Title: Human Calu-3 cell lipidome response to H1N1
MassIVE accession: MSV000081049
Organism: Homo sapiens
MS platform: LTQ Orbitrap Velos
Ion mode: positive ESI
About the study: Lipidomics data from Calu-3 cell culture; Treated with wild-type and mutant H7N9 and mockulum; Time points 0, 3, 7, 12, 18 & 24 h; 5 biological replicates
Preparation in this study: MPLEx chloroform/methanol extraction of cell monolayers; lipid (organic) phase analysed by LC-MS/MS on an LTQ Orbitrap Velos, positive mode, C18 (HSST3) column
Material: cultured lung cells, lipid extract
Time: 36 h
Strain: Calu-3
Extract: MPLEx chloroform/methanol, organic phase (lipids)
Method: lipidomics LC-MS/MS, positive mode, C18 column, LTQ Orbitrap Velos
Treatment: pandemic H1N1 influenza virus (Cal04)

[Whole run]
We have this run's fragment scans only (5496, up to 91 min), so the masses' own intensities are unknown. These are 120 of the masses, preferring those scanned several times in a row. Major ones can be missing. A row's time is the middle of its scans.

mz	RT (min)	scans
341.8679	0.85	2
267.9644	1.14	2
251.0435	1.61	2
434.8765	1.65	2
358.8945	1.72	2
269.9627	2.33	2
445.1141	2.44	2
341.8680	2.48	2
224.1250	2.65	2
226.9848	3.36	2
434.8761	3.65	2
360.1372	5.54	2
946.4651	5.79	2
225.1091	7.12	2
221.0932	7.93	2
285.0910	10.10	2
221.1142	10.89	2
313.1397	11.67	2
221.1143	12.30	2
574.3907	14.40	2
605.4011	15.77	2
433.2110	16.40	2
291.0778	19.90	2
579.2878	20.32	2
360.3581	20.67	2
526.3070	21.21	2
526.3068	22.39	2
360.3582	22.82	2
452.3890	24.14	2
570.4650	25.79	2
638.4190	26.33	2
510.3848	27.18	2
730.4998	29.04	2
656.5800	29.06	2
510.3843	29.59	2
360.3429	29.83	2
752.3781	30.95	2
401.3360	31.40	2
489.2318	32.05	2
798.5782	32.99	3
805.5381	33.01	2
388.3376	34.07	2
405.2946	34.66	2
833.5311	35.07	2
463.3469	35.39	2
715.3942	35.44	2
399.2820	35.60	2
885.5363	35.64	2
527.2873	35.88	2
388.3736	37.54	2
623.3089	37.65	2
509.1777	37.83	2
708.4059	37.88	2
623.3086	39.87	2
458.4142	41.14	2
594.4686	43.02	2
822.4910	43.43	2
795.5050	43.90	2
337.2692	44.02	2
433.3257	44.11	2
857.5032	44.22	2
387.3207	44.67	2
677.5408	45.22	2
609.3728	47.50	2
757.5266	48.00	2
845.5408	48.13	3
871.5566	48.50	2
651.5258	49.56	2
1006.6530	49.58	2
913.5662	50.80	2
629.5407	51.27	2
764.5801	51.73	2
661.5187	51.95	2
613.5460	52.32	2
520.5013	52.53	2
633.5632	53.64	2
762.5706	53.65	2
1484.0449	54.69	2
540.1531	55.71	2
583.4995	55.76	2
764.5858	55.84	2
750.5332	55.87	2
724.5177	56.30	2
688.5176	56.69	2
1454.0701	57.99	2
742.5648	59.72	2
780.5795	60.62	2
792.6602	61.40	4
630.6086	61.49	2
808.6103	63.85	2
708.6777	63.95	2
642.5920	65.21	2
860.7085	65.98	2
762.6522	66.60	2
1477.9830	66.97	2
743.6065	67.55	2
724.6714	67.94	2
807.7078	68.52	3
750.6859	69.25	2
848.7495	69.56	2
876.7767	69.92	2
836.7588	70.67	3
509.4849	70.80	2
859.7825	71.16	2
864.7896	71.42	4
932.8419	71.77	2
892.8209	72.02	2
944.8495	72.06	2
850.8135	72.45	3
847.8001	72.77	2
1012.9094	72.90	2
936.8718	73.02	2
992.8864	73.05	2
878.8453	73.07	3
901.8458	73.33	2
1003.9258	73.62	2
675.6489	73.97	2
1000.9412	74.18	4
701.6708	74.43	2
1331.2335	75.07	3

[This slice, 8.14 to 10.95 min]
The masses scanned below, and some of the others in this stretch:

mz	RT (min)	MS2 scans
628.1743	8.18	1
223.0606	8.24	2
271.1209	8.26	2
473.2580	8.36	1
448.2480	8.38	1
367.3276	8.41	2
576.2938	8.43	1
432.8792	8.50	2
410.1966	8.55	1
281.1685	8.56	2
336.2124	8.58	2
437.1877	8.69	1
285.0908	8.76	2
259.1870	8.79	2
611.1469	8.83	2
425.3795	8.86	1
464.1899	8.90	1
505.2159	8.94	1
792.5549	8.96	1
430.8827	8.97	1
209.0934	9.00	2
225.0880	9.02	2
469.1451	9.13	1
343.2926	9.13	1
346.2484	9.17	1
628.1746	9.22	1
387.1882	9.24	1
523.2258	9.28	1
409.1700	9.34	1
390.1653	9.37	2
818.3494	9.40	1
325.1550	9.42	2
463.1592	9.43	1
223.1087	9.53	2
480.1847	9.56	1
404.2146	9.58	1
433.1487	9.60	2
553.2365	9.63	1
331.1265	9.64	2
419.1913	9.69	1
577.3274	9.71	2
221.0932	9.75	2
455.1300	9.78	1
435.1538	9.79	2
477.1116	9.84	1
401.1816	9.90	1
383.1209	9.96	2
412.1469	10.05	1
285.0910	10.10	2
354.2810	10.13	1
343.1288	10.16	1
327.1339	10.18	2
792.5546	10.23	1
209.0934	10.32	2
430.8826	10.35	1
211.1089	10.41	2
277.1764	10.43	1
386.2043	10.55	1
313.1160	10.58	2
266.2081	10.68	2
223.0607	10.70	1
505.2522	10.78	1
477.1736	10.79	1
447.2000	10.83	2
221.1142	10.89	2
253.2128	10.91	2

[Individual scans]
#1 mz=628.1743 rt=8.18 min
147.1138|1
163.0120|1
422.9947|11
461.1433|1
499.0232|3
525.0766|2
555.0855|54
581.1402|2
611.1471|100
Tentative formulas, best first: C33H30N3O8S+, score 0.24. Mass differences fit NH3 to 611.1471.

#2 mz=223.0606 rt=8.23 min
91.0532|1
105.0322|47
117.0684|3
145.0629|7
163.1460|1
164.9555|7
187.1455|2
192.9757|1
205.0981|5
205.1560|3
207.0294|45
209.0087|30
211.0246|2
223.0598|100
Reads as siloxane background ion. This scan alone may not settle the call. Estimated probability 0.93.

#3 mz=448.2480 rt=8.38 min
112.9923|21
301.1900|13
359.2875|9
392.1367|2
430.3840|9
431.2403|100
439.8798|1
Tentative composition C28H34NO4+. Much of the strong signal is not assigned to this ion.

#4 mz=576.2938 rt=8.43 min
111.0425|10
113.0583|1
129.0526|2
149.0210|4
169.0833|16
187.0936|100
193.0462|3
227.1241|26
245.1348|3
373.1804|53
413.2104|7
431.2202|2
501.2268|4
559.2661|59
Tentative formulas, best first: C32H43NNaO7+, score 0.44. Mass differences fit NH3 to 559.2661.

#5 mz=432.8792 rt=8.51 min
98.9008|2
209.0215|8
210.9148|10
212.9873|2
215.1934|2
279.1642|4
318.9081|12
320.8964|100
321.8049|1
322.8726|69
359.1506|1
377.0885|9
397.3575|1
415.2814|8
Reads as inorganic or metal-containing ion. This scan alone may not settle the call. Estimated probability 0.77.

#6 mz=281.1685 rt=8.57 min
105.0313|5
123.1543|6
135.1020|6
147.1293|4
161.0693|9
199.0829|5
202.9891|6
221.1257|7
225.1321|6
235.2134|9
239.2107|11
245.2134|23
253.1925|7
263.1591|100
Tentative formulas, best first: C15H25N2OS+, score 0.13. Mass differences fit H2O to 263.1591.

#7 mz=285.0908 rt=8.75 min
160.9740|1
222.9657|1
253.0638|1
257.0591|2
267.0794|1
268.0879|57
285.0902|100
Tentative formulas, best first: C20H13O2+, score 0.89. If right, neutral C20H12O2, [M+H]+.

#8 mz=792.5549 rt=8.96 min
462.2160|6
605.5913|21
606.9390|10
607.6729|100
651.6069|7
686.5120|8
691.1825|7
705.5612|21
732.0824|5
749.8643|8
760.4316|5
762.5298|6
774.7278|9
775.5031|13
Tentative composition C45H79NO8P+. Much of the strong signal is not assigned to this ion.

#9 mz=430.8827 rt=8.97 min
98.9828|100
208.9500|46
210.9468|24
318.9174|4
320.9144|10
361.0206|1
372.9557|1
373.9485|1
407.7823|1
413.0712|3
Reads as inorganic or metal-containing ion. Estimated probability 0.80.

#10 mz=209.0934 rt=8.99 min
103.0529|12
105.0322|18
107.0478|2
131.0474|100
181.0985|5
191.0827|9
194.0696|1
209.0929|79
Tentative formulas, best first: C13H14NaO+, score 0.18. Mass differences fit C6H6 to 131.0474.

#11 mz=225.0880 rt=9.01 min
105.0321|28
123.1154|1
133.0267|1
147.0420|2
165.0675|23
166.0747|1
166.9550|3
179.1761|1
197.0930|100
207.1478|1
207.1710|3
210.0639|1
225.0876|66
Tentative formulas, best first: C10H13N2O4+, score 0.20. Mass differences fit CO to 197.0930, C2H4O2 to 165.0675.

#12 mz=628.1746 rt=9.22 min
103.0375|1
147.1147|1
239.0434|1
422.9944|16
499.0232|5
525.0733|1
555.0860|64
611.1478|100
Tentative formulas, best first: C33H30N3O8S+, score 0.23. Mass differences fit NH3 to 611.1478.

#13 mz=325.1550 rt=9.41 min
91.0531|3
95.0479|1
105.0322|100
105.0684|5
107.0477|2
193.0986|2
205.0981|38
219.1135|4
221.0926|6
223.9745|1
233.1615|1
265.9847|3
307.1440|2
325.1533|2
Tentative composition C19H21N2O3+. This scan alone may not settle the call.

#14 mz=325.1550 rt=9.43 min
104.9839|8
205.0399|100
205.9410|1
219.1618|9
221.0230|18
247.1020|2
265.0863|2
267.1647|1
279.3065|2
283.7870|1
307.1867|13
Tentative composition C19H21N2O3+. This scan alone may not settle the call. Much of the strong signal is not assigned to this ion.

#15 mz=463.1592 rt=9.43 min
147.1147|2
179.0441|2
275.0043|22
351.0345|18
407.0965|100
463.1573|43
Tentative formulas, best first: C23H27O10+, score 0.70. Mass differences fit C4H8 to 407.0965.

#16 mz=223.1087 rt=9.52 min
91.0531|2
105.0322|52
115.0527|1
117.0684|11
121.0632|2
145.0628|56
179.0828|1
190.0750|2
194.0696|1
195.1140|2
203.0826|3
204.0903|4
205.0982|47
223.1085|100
Mass differences fit H2O to 205.0982, C6H6 to 145.0628.

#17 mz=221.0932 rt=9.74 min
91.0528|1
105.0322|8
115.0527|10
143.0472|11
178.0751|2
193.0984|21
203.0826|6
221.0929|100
Tentative formulas, best first: C14H14NaO+, score 0.11. Mass differences fit H2O to 203.0826, CO to 193.0984, C6H6 to 143.0472.

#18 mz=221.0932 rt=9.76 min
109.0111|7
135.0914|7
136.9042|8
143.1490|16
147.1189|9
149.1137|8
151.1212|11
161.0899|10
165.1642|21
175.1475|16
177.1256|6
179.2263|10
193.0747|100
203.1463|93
By mass alone: 135.0914 C8H11N2+.

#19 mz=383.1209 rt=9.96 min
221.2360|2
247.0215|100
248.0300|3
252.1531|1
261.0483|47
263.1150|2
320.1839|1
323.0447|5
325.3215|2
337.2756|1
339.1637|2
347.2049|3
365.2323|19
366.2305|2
Tentative formulas, best first: C16H23N4O3S2+, score 0.12.

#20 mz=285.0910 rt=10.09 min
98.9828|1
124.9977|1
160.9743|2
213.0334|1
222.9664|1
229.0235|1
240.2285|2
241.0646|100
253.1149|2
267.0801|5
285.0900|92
Tentative formulas, best first: C20H13O2+, score 0.82; C12H17N2O4S+, score 0.17. If right, neutral C20H12O2, [M+H]+.

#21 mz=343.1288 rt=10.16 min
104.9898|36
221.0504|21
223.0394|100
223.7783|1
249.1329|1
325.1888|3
Ion C18H19N2O5+, likely [M+H]+ of C18H18N2O5; structure open. Estimated probability 0.74.

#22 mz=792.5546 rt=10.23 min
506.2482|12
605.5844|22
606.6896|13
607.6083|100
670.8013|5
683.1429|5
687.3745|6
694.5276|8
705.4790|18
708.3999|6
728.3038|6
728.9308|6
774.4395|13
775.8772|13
Tentative composition C45H79NO8P+. Estimated probability 0.58.

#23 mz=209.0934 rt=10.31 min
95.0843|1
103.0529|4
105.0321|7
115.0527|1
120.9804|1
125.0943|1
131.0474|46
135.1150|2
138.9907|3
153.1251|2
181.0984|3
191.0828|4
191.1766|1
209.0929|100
Tentative formulas, best first: C13H14NaO+, score 0.13. Mass differences fit C6H6 to 131.0474.

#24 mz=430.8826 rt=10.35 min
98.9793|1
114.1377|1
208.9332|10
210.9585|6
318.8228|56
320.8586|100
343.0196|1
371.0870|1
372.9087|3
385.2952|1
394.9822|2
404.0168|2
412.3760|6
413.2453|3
Reads as inorganic or metal-containing ion. Estimated probability 0.65.

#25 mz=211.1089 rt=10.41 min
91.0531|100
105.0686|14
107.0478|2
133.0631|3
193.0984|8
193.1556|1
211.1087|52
Tentative composition C8H20O4P+. This scan alone may not settle the call.

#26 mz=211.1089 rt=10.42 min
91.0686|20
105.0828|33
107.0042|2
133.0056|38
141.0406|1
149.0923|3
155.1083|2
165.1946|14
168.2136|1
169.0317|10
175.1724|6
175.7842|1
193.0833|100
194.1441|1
Tentative composition C8H20O4P+. This scan alone may not settle the call. Much of the strong signal is not assigned to this ion.

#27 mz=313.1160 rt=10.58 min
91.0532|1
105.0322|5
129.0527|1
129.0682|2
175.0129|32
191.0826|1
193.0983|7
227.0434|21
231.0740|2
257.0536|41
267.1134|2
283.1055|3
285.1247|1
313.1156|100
Tentative formulas, best first: C15H18N2NaO4+, score 0.15. Mass differences fit C4H8 to 257.0536.

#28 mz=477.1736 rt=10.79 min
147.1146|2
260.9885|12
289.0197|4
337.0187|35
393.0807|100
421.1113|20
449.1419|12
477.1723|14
Tentative formulas, best first: C24H29O10+, score 0.26. Mass differences fit C2H4 to 449.1419, C4H8 to 421.1113.

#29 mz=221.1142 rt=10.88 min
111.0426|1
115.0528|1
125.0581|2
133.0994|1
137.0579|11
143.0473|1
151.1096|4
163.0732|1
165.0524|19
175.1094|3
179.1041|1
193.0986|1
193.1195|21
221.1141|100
Mass differences fit CO to 193.1195, CH2O2 to 175.1094, C4H8 to 165.0524.

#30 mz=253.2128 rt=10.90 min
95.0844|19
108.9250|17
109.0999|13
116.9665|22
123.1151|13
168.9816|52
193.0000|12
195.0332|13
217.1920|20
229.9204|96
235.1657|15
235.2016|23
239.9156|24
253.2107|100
Mass differences fit H2O to 235.2016, 2 H2O to 217.1920.

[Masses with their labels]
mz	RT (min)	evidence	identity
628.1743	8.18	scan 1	no label
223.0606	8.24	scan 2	probably a siloxane background ion
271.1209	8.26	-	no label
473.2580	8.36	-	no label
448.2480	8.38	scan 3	tentatively C28H34NO4+ (the spectrum may be mixed)
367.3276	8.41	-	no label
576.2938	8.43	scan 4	no label
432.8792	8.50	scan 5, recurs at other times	probably an inorganic or metal-containing ion (perhaps background, or a peak's tail)
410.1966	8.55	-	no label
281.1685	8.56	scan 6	no label
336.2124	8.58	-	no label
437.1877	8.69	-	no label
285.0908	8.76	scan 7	no label
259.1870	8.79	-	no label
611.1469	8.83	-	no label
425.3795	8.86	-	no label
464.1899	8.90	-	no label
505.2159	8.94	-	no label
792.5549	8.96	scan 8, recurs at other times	tentatively C45H79NO8P+ (the spectrum may be mixed) (perhaps background, or a peak's tail)
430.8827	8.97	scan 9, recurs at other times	probably an inorganic or metal-containing ion (perhaps background, or a peak's tail)
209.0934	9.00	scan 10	no label
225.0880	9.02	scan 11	no label
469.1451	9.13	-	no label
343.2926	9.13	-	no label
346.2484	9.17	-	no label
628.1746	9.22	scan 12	no label
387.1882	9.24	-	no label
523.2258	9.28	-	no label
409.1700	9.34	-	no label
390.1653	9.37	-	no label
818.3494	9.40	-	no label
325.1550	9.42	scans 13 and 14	tentatively C19H21N2O3+
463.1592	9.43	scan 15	no label
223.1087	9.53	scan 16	no label
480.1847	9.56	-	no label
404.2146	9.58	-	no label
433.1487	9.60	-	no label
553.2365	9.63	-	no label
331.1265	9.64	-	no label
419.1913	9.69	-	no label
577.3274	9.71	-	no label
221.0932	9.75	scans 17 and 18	no label
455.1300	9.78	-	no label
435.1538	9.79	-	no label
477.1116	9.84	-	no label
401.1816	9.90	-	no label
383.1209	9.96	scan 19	no label
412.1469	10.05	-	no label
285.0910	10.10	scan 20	no label
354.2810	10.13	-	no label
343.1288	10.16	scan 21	probably C18H18N2O5 [M+H]+
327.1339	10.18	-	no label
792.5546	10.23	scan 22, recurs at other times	tentatively C45H79NO8P+ (perhaps background, or a peak's tail)
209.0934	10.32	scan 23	no label
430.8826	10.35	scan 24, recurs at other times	probably an inorganic or metal-containing ion (perhaps background, or a peak's tail)
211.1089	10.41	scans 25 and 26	tentatively C8H20O4P+
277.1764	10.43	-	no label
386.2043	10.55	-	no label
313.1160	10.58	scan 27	no label
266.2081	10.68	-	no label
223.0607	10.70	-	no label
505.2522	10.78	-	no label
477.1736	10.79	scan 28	no label
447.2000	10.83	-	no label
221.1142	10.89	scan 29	no label
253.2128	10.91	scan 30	no label